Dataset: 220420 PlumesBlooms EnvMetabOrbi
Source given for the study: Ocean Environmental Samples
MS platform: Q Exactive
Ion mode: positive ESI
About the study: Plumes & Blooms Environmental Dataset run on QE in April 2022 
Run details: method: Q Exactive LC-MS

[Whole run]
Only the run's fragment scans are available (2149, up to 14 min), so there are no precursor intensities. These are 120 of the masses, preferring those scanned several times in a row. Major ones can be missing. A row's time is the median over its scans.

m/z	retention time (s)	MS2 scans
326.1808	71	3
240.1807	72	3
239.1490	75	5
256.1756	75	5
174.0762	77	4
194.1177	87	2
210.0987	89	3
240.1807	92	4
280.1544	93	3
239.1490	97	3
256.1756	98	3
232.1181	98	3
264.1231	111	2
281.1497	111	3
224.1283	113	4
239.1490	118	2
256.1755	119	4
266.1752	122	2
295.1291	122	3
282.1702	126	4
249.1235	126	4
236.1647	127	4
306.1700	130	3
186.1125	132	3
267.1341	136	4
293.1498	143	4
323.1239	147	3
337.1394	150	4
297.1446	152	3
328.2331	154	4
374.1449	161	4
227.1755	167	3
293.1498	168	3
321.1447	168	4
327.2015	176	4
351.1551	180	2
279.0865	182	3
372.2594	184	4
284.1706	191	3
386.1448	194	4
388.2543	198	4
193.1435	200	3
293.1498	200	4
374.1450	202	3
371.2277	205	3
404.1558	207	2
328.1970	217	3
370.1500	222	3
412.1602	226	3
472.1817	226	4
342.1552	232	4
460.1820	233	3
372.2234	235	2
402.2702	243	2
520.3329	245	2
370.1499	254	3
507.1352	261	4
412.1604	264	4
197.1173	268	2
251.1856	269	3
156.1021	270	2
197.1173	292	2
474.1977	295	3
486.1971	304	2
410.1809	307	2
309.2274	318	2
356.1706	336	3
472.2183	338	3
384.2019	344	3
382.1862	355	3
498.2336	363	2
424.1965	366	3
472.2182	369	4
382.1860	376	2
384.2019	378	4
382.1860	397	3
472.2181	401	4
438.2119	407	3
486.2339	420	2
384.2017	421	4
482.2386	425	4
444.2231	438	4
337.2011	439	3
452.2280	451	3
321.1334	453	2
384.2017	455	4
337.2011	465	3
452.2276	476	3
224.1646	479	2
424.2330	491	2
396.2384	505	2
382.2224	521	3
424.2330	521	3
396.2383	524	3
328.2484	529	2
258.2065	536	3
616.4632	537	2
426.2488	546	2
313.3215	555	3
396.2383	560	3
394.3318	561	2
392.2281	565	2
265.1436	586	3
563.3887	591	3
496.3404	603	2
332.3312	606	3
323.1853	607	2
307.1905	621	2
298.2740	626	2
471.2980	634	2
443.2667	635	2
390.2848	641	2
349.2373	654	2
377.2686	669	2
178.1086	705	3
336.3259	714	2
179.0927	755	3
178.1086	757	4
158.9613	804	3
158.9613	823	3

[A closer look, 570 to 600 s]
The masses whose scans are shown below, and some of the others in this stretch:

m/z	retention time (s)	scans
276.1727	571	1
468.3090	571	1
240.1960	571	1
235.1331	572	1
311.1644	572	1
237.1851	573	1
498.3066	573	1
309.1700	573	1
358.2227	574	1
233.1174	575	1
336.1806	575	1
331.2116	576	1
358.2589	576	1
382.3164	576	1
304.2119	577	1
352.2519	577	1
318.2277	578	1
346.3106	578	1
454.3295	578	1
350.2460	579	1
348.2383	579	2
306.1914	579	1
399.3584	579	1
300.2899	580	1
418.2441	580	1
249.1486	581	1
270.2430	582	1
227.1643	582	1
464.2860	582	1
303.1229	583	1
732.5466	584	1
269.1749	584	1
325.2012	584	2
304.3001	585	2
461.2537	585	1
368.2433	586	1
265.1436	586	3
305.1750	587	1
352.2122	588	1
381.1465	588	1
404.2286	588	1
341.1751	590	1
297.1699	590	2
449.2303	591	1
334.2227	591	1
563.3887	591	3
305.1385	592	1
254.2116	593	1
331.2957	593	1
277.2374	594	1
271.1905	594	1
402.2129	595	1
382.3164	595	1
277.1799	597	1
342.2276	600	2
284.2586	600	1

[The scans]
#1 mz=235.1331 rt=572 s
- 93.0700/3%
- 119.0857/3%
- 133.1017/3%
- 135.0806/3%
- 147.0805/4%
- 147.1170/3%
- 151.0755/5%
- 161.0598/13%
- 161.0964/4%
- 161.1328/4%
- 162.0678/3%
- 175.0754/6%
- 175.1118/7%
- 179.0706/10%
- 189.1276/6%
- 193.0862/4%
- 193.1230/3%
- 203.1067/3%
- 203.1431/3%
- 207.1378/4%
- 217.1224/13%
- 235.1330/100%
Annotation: Ion formula C14H19O3+; adduct and structure open.
Annotated peaks:
- 235.1330: precursor
- 217.1224: C14H17O2+ (H2O lost)
- 207.1378: C13H19O2+ (CO lost)
- 203.1067: C13H15O2+ (CH4O lost)
- 193.1230: C12H17O2+ (C2H2O lost)
- 193.0862: C11H13O3+ (C3H6 lost)
- 189.1276: C13H17O+ (CH2O2 lost)
- 179.0706: C10H11O3+ (C4H8 lost)
- 175.1118: C12H15O+ (C2H4O2 lost)
- 175.0754: C11H11O2+ (C3H8O lost)
- 162.0678: C10H10O2+•
- 161.1328: C12H17+ (C2H2O3 lost)
- 161.0964: C11H13O+ (C3H6O2 lost)
- 161.0598: C10H9O2+ (C4H10O lost)
- 151.0755: C9H11O2+ (C5H8O lost)
- 147.1170: C11H15+ (C3H4O3 lost)
- 147.0805: C10H11O+ (C4H8O2 lost)
- 135.0806: C9H11O+
- 133.1017: C10H13+
- 119.0857: C9H11+
- 93.0700: C7H9+

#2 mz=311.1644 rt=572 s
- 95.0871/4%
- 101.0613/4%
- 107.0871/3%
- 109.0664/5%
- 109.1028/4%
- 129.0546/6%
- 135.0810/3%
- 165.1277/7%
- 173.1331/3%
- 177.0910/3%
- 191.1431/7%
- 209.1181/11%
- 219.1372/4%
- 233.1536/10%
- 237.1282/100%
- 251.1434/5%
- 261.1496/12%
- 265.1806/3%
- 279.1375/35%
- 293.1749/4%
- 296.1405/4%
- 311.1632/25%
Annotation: Ion formula C20H23O3+; adduct and structure open.
Annotated peaks:
- 311.1632: precursor
- 279.1375: C19H19O2+ (CH4O lost)
- 261.1496: C16H21O3+ (C4H2 lost)
- 251.1434: C18H19O+ (C2H4O2 lost)
- 237.1282: C17H17O+ (C3H6O2 lost)
- 209.1181: C12H17O3+
- 191.1431: C13H19O+
- 165.1277: C11H17O+
- 129.0546: C6H9O3+

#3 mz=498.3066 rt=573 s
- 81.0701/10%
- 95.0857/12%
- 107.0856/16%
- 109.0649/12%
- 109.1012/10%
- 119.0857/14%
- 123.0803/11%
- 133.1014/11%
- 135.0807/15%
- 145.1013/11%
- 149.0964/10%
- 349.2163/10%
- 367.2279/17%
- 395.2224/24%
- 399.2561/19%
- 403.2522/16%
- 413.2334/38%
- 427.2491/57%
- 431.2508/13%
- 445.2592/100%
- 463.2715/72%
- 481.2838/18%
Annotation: C26H44NO8+; most likely C26H40O8 as [M+NH4]+. No structure assigned.
Annotated peaks:
- 445.2592: C26H37O6+ (2 H2O + NH3 lost)
- 431.2508: C21H37NO8+•
- 427.2491: C26H35O5+
- 413.2334: C25H33O5+
- 395.2224: C25H31O4+
- 367.2279: C24H31O3+
- 349.2163: C24H29O2+
- 149.0964: C10H13O+
- 145.1013: C11H13+
- 135.0807: C9H11O+
- 133.1014: C10H13+
- 123.0803: C8H11O+
- 119.0857: C9H11+
- 109.1012: C8H13+
- 109.0649: C7H9O+
- 107.0856: C8H11+
- 95.0857: C7H11+
- 81.0701: C6H9+

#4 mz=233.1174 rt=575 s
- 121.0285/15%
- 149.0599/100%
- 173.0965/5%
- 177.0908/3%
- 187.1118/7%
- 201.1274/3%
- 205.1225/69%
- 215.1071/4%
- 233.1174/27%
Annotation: Ion formula C14H17O3+; adduct and structure open. Class: Organooxygen compounds.
Annotated peaks:
- 233.1174: precursor
- 215.1071: C14H15O2+ (H2O lost)
- 205.1225: C13H17O2+ (CO lost)
- 187.1118: C13H15O+ (CH2O2 lost)
- 173.0965: C12H13O+ (C2H4O2 lost)
- 149.0599: C9H9O2+ (C5H8O lost)
- 121.0285: C7H5O2+

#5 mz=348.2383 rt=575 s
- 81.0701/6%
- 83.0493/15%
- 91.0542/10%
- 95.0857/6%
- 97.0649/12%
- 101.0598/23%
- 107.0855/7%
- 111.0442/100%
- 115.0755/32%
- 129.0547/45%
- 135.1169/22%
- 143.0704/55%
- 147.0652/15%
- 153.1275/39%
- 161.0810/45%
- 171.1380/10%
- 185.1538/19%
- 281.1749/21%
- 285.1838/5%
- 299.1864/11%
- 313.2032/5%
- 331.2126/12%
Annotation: C17H34NO6+; most likely C17H30O6 as [M+NH4]+. No structure assigned. Class: Fatty Acyls.
Annotated peaks:
- 331.2126: C17H31O6+ (NH3 lost)
- 299.1864: C16H27O5+
- 281.1749: C16H25O4+
- 185.1538: C11H21O2+
- 171.1380: C10H19O2+
- 161.0810: C7H13O4+
- 153.1275: C10H17O+
- 147.0652: C6H11O4+
- 143.0704: C7H11O3+
- 135.1169: C10H15+
- 129.0547: C6H9O3+
- 115.0755: C6H11O2+
- 111.0442: C6H7O2+
- 107.0855: C8H11+
- 101.0598: C5H9O2+
- 97.0649: C6H9O+
- 95.0857: C7H11+
- 91.0542: C7H7+
- 83.0493: C5H7O+
- 81.0701: C6H9+

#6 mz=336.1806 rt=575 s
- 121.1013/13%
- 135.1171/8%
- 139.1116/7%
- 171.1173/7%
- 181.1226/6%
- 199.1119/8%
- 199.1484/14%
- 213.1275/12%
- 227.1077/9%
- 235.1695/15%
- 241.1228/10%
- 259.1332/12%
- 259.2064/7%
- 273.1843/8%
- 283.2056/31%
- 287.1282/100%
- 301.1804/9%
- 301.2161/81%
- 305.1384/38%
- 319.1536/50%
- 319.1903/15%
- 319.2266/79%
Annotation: C18H26NO5+; most likely C18H22O5 as [M+NH4]+. No structure assigned.
Annotated peaks:
- 319.1536: C18H23O5+ (NH3 lost)
- 305.1384: C17H21O5+ (CH5N lost)
- 287.1282: C17H19O4+
- 259.1332: C16H19O3+ (C2H7NO2 lost)
- 241.1228: C16H17O2+
- 235.1695: C15H23O2+
- 227.1077: C15H15O2+
- 213.1275: C15H17O+
- 199.1484: C15H19+
- 199.1119: C14H15O+
- 181.1226: C11H17O2+
- 171.1173: C13H15+
- 139.1116: C9H15O+
- 135.1171: C10H15+
- 121.1013: C9H13+

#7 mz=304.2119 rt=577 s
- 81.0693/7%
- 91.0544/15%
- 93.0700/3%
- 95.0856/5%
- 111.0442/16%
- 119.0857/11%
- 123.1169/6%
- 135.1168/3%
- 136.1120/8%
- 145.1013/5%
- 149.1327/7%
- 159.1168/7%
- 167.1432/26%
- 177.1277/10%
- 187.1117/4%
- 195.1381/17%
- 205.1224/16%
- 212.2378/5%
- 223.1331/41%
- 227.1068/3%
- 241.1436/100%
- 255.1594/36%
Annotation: Ion formula C15H30NO5+; adduct and structure open.
Annotated peaks:
- 255.1594: C14H23O4+
- 241.1436: C13H21O4+
- 223.1331: C13H19O3+
- 205.1224: C13H17O2+
- 195.1381: C12H19O2+
- 187.1117: C13H15O+
- 177.1277: C12H17O+
- 167.1432: C11H19O+
- 159.1168: C12H15+
- 149.1327: C11H17+
- 145.1013: C11H13+
- 123.1169: C9H15+
- 119.0857: C9H11+
- 111.0442: C6H7O2+
- 95.0856: C7H11+
- 91.0544: C7H7+
- 81.0693: C6H9+

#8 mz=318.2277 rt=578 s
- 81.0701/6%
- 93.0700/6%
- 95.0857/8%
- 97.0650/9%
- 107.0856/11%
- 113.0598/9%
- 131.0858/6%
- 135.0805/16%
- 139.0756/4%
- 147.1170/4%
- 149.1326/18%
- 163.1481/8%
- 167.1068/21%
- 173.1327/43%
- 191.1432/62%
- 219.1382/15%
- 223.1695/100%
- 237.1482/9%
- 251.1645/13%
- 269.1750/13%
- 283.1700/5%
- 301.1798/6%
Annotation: Ion formula C16H32NO5+; adduct and structure open.
Annotated peaks:
- 269.1750: C15H25O4+
- 251.1645: C15H23O3+
- 237.1482: C14H21O3+
- 223.1695: C14H23O2+
- 219.1382: C14H19O2+
- 191.1432: C13H19O+
- 173.1327: C13H17+
- 167.1068: C10H15O2+
- 163.1481: C12H19+
- 149.1326: C11H17+
- 147.1170: C11H15+
- 139.0756: C8H11O2+
- 135.0805: C9H11O+
- 131.0858: C10H11+
- 113.0598: C6H9O2+
- 107.0856: C8H11+
- 97.0650: C6H9O+
- 95.0857: C7H11+
- 93.0700: C7H9+
- 81.0701: C6H9+

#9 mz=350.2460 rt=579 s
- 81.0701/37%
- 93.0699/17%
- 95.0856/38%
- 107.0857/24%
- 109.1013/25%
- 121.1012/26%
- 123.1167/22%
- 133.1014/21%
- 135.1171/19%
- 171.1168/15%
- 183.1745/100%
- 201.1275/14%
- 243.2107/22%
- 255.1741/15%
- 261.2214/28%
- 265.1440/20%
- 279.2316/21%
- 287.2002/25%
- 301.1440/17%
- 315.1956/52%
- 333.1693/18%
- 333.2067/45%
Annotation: Small ions: 171.1168 C13H15+, 135.1171 C10H15+, 133.1014 C10H13+, 123.1167 C9H15+, 121.1012 C9H13+, 109.1013 C8H13+, 107.0857 C8H11+, 95.0856 C7H11+, 93.0699 C7H9+, 81.0701 C6H9+. No formula scored well. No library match.

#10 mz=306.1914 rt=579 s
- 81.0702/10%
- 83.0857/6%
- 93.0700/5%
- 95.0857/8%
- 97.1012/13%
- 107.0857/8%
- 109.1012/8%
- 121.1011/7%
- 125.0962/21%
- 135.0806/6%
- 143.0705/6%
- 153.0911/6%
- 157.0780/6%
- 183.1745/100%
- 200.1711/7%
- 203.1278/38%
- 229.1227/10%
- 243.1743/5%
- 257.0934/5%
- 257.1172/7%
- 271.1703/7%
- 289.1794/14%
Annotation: Best ion formula, uncertain: C14H28NO6+.
Annotated peaks:
- 203.1278: C10H19O4+
- 183.1745: C12H23O+
- 153.0911: C9H13O2+
- 143.0705: C7H11O3+
- 135.0806: C9H11O+
- 125.0962: C8H13O+
- 121.1011: C9H13+
- 109.1012: C8H13+
- 107.0857: C8H11+
- 97.1012: C7H13+
- 95.0857: C7H11+
- 93.0700: C7H9+
- 83.0857: C6H11+
- 81.0702: C6H9+

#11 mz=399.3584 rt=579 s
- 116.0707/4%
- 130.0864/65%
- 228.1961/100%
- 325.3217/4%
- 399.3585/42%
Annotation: C23H47N2O3+; most likely C23H46N2O3 as [M+H]+. No structure assigned. Class: Carboxylic acids and derivatives.
Annotated peaks:
- 399.3585: precursor
- 325.3217: C20H41N2O+ (C3H6O2 lost)
- 228.1961: C13H26NO2+
- 130.0864: C6H12NO2+

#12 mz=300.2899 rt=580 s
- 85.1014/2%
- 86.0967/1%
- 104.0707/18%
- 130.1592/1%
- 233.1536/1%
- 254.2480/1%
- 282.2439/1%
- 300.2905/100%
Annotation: Ion formula C18H38NO2+; adduct and structure open. Class: Carboxylic acids and derivatives.
Annotated peaks:
- 300.2905: precursor
- 254.2480: C16H32NO+ (C2H6O lost)
- 104.0707: C4H10NO2+
- 85.1014: C6H13+

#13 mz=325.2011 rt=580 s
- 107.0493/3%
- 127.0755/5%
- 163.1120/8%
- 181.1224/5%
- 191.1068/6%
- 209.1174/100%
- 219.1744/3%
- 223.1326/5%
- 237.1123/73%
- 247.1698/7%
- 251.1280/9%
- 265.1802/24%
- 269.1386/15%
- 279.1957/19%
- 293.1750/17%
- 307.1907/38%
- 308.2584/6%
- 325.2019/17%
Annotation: Ion formula C18H29O5+; adduct and structure open.
Annotated peaks:
- 325.2019: precursor
- 307.1907: C18H27O4+ (H2O lost)
- 293.1750: C17H25O4+ (CH4O lost)
- 279.1957: C17H27O3+ (CH2O2 lost)
- 269.1386: C14H21O5+ (C4H8 lost)
- 265.1802: C16H25O3+ (C2H4O2 lost)
- 251.1280: C14H19O4+ (C4H10O lost)
- 247.1698: C16H23O2+ (C2H6O3 lost)
- 237.1123: C13H17O4+ (C5H12O lost)
- 223.1326: C13H19O3+
- 209.1174: C12H17O3+
- 191.1068: C12H15O2+
- 181.1224: C11H17O2+
- 163.1120: C11H15O+
- 127.0755: C7H11O2+

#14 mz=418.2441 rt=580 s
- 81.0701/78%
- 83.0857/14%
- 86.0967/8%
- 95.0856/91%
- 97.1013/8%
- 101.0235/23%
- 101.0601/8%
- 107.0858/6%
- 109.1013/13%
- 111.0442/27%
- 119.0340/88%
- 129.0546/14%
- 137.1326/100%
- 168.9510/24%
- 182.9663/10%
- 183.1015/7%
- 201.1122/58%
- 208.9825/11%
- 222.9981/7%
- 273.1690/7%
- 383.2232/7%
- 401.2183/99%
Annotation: Ion formula C20H36NO8+; adduct and structure open.
Annotated peaks:
- 401.2183: C20H33O8+ (NH3 lost)
- 273.1690: C14H25O5+
- 201.1122: C10H17O4+
- 183.1015: C10H15O3+
- 137.1326: C10H17+
- 129.0546: C6H9O3+
- 119.0340: C4H7O4+
- 111.0442: C6H7O2+
- 109.1013: C8H13+
- 107.0858: C8H11+
- 101.0601: C5H9O2+
- 101.0235: C4H5O3+
- 97.1013: C7H13+
- 95.0856: C7H11+
- 83.0857: C6H11+
- 81.0701: C6H9+

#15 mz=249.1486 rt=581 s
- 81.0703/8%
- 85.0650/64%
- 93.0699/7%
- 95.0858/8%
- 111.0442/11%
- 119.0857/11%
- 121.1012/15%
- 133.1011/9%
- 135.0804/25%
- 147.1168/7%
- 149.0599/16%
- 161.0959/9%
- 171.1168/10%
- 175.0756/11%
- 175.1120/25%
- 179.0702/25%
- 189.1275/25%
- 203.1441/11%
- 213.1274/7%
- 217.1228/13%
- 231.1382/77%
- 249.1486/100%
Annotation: C15H21O3+; most likely C15H20O3 as [M+H]+. No structure assigned.
Annotated peaks:
- 249.1486: precursor
- 231.1382: C15H19O2+ (H2O lost)
- 217.1228: C14H17O2+ (CH4O lost)
- 213.1274: C15H17O+ (2 H2O lost)
- 203.1441: C14H19O+ (CH2O2 lost)
- 189.1275: C13H17O+ (C2H4O2 lost)
- 179.0702: C10H11O3+ (C5H10 lost)
- 175.1120: C12H15O+ (C3H6O2 lost)
- 175.0756: C11H11O2+ (C4H10O lost)
- 171.1168: C13H15+ (C2H6O3 lost)
- 161.0959: C11H13O+ (C4H8O2 lost)
- 149.0599: C9H9O2+
- 147.1168: C11H15+
- 135.0804: C9H11O+
- 133.1011: C10H13+
- 121.1012: C9H13+
- 119.0857: C9H11+
- 111.0442: C6H7O2+
- 95.0858: C7H11+
- 93.0699: C7H9+
- 85.0650: C5H9O+
- 81.0703: C6H9+

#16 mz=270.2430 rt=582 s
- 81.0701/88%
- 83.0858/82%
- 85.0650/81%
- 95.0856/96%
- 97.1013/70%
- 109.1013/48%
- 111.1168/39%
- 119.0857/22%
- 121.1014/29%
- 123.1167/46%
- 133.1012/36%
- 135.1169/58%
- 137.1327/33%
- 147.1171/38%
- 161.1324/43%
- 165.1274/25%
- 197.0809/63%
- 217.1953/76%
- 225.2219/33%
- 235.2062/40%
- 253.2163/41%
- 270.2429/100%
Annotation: Ion formula C16H32NO2+; adduct and structure open.
Annotated peaks:
- 270.2429: precursor
- 253.2163: C16H29O2+ (NH3 lost)
- 235.2062: C16H27O+ (H2O + NH3 lost)
- 225.2219: C15H29O+ (CH3NO lost)
- 217.1953: C16H25+ (2 H2O + NH3 lost)
- 147.1171: C11H15+
- 137.1327: C10H17+
- 135.1169: C10H15+
- 133.1012: C10H13+
- 123.1167: C9H15+
- 121.1014: C9H13+
- 119.0857: C9H11+
- 111.1168: C8H15+
- 109.1013: C8H13+
- 97.1013: C7H13+
- 95.0856: C7H11+
- 85.0650: C5H9O+
- 83.0858: C6H11+
- 81.0701: C6H9+

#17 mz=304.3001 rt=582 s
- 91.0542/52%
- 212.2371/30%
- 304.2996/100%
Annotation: Ion formula C21H38N+; adduct and structure open. Class: Benzene and substituted derivatives.
Annotated peaks:
- 304.2996: precursor
- 212.2371: C14H30N+ (C7H8 lost)
- 91.0542: C7H7+

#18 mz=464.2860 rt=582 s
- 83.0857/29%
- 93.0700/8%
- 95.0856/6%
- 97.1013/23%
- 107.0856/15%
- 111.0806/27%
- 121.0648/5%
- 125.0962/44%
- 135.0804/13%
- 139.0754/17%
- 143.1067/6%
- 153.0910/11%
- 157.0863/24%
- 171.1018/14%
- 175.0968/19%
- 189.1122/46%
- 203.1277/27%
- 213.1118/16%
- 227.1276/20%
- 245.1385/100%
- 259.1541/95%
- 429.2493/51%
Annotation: C22H42NO9+; most likely C22H38O9 as [M+NH4]+. No structure assigned.
Annotated peaks:
- 429.2493: C22H37O8+ (H2O + NH3 lost)
- 259.1541: C13H23O5+
- 245.1385: C12H21O5+
- 227.1276: C12H19O4+
- 213.1118: C11H17O4+
- 203.1277: C10H19O4+
- 189.1122: C9H17O4+
- 175.0968: C8H15O4+
- 171.1018: C9H15O3+
- 157.0863: C8H13O3+
- 153.0910: C9H13O2+
- 143.1067: C8H15O2+
- 139.0754: C8H11O2+
- 135.0804: C9H11O+
- 125.0962: C8H13O+
- 121.0648: C8H9O+
- 111.0806: C7H11O+
- 107.0856: C8H11+
- 97.1013: C7H13+
- 95.0856: C7H11+
- 93.0700: C7H9+
- 83.0857: C6H11+
Chance of each structure for C22H38O9 [M+NH4]+:
- COC(=O)CCCCCCCC(=O)OCC(O)COC(=O)CCCCCCCC(=O)O (in silico) 0.05
- COC(=O)CCCCCCCC(=O)OC(CO)COC(=O)CCCCCCCC(=O)O (in silico) 0.04
- COC(=O)CCCCCCCC(=O)OCC(CO)OC(=O)CCCCCCCC(=O)O (in silico) 0.04
- not listed 0.87

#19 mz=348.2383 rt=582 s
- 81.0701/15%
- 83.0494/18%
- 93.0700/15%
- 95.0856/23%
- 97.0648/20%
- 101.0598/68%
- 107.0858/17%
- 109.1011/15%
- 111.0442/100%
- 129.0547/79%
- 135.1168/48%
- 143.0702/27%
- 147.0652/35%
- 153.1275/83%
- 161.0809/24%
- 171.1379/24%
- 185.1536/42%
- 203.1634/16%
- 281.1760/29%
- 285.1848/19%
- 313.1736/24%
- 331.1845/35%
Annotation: C17H34NO6+; most likely C17H30O6 as [M+NH4]+. No structure assigned. Class: Fatty Acyls.
Annotated peaks:
- 281.1760: C16H25O4+
- 203.1634: C11H23O3+
- 185.1536: C11H21O2+
- 171.1379: C10H19O2+
- 161.0809: C7H13O4+
- 153.1275: C10H17O+
- 147.0652: C6H11O4+
- 143.0702: C7H11O3+
- 135.1168: C10H15+
- 129.0547: C6H9O3+
- 111.0442: C6H7O2+
- 109.1011: C8H13+
- 107.0858: C8H11+
- 101.0598: C5H9O2+
- 97.0648: C6H9O+
- 95.0856: C7H11+
- 93.0700: C7H9+
- 83.0494: C5H7O+
- 81.0701: C6H9+

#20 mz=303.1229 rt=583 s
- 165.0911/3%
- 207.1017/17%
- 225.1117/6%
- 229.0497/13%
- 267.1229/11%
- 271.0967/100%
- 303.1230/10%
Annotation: Level 4: C17H18O5 | [M+H]+.
Annotated peaks:
- 303.1230: precursor
- 271.0967: C16H15O4+ (CH4O lost)
- 229.0497: C13H9O4+ (C4H10O lost)
- 207.1017: C12H15O3+ (C5H4O2 lost)

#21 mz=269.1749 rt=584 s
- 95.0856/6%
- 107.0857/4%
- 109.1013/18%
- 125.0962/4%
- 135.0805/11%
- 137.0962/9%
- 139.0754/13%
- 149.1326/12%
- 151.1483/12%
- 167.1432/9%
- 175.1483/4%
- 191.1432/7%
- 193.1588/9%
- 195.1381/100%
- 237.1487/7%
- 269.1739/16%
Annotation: C15H25O4+; most likely C15H24O4 as [M+H]+. No structure assigned.
Annotated peaks:
- 269.1739: precursor
- 237.1487: C14H21O3+ (CH4O lost)
- 195.1381: C12H19O2+ (C3H6O2 lost)
- 193.1588: C13H21O+ (C2H4O3 lost)
- 191.1432: C13H19O+ (C2H6O3 lost)
- 167.1432: C11H19O+
- 151.1483: C11H19+
- 149.1326: C11H17+
- 139.0754: C8H11O2+
- 137.0962: C9H13O+
- 135.0805: C9H11O+
- 125.0962: C8H13O+
- 109.1013: C8H13+
- 107.0857: C8H11+
- 95.0856: C7H11+

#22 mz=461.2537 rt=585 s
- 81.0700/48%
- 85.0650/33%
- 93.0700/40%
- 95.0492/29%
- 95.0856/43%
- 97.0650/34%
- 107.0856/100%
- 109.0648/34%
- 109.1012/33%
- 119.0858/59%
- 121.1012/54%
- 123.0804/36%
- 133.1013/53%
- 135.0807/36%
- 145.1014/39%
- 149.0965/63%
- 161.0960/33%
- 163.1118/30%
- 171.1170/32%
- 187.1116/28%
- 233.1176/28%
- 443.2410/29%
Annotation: Ion formula C26H37O7+; adduct and structure open.
Annotated peaks:
- 233.1176: C14H17O3+
- 187.1116: C13H15O+
- 171.1170: C13H15+
- 163.1118: C11H15O+
- 161.0960: C11H13O+
- 149.0965: C10H13O+
- 145.1014: C11H13+
- 135.0807: C9H11O+
- 133.1013: C10H13+
- 123.0804: C8H11O+
- 121.1012: C9H13+
- 119.0858: C9H11+
- 109.1012: C8H13+
- 109.0648: C7H9O+
- 107.0856: C8H11+
- 97.0650: C6H9O+
- 95.0856: C7H11+
- 95.0492: C6H7O+
- 93.0700: C7H9+
- 85.0650: C5H9O+
- 81.0700: C6H9+

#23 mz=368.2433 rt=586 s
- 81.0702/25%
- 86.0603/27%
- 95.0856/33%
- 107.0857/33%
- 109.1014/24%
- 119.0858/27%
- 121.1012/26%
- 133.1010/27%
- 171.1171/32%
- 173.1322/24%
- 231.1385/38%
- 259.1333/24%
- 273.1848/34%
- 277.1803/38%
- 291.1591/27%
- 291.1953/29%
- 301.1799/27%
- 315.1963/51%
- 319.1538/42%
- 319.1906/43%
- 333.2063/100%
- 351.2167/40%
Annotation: Ion formula C20H34NO5+; adduct and structure open.
Annotated peaks:
- 351.2167: C20H31O5+ (NH3 lost)
- 333.2063: C20H29O4+ (H2O + NH3 lost)
- 319.1906: C19H27O4+
- 315.1963: C20H27O3+ (2 H2O + NH3 lost)
- 301.1799: C19H25O3+
- 291.1953: C18H27O3+ (C2H7NO2 lost)
- 291.1591: C17H23O4+
- 277.1803: C17H25O3+ (C3H9NO2 lost)
- 273.1848: C18H25O2+
- 173.1322: C13H17+
- 171.1171: C13H15+
- 133.1010: C10H13+
- 121.1012: C9H13+
- 119.0858: C9H11+
- 109.1014: C8H13+
- 107.0857: C8H11+
- 95.0856: C7H11+
- 81.0702: C6H9+

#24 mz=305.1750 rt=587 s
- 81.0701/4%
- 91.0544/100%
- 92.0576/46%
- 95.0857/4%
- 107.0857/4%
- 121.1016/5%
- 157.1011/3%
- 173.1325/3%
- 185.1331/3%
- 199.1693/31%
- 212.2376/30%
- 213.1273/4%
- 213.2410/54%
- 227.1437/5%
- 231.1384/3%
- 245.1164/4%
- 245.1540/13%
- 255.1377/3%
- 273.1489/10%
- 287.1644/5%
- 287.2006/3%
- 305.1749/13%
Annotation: Ion formula C18H25O4+; adduct and structure open.

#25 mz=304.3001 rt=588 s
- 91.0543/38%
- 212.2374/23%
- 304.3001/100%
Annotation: Ion formula C21H38N+; adduct and structure open. Class: Benzene and substituted derivatives.
Annotated peaks:
- 304.3001: precursor
- 212.2374: C14H30N+ (C7H8 lost)
- 91.0543: C7H7+

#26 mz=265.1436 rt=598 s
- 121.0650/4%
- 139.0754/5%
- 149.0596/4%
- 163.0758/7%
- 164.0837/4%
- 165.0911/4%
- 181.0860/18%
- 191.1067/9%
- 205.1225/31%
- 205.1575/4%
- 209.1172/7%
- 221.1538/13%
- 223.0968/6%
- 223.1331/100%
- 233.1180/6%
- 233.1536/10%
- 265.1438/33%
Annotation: Ion formula C15H21O4+; adduct and structure open.
Annotated peaks:
- 265.1438: precursor
- 233.1180: C14H17O3+ (CH4O lost)
- 223.1331: C13H19O3+ (C2H2O lost)
- 223.0968: C12H15O4+ (C3H6 lost)
- 221.1538: C14H21O2+ (CO2 lost)
- 209.1172: C12H17O3+ (C3H4O lost)
- 205.1225: C13H17O2+ (C2H4O2 lost)
- 191.1067: C12H15O2+ (C3H6O2 lost)
- 181.0860: C10H13O3+ (C5H8O lost)
- 165.0911: C10H13O2+
- 163.0758: C10H11O2+
- 139.0754: C8H11O2+
- 121.0650: C8H9O+

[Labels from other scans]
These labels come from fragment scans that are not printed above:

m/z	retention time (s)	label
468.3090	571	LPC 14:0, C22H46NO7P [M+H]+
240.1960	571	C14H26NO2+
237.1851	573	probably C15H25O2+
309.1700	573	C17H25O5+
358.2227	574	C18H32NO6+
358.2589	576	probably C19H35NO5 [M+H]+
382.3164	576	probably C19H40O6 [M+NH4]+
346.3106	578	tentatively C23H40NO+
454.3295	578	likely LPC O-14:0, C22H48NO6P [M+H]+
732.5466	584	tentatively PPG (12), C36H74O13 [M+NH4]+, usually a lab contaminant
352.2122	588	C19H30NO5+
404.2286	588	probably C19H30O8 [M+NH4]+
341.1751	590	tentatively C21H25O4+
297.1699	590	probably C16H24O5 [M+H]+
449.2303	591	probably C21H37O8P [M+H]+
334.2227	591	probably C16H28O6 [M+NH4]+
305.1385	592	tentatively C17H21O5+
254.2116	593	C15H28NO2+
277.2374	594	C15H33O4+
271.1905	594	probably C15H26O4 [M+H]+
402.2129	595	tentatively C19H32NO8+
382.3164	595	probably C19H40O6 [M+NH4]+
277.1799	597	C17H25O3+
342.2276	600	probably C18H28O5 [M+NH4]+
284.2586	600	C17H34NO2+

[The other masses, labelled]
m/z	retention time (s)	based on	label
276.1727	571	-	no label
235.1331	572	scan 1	C14H19O3+
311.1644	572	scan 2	C20H23O3+
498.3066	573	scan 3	probably C26H40O8 [M+NH4]+
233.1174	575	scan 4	C14H17O3+
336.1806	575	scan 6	probably C18H22O5 [M+NH4]+
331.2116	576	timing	probably [M+H]+ of the molecule that gives 348.2383 (C17H30O6)
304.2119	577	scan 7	C15H30NO5+
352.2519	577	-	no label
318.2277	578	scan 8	C16H32NO5+
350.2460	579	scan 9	no label
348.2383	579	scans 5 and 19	probably C17H30O6 [M+NH4]+
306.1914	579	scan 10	tentatively C14H28NO6+
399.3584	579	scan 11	probably C23H46N2O3 [M+H]+
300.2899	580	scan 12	C18H38NO2+
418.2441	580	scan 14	C20H36NO8+
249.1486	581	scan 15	probably C15H20O3 [M+H]+
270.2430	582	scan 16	C16H32NO2+
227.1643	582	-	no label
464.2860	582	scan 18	probably C22H38O9 [M+NH4]+
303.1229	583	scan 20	probably C17H18O5 [M+H]+
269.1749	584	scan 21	probably C15H24O4 [M+H]+
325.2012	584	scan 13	C18H29O5+
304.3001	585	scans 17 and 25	C21H38N+
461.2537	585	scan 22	C26H37O7+
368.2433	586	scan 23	C20H34NO5+
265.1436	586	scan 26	C15H21O4+
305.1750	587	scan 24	probably C18H25O4+
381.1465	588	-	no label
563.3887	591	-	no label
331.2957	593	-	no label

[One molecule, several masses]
- At 579 s, 2 masses probably come from one molecule, C17H30O6: 348.2383 [M+NH4]+ and 331.2116 [M+H]+.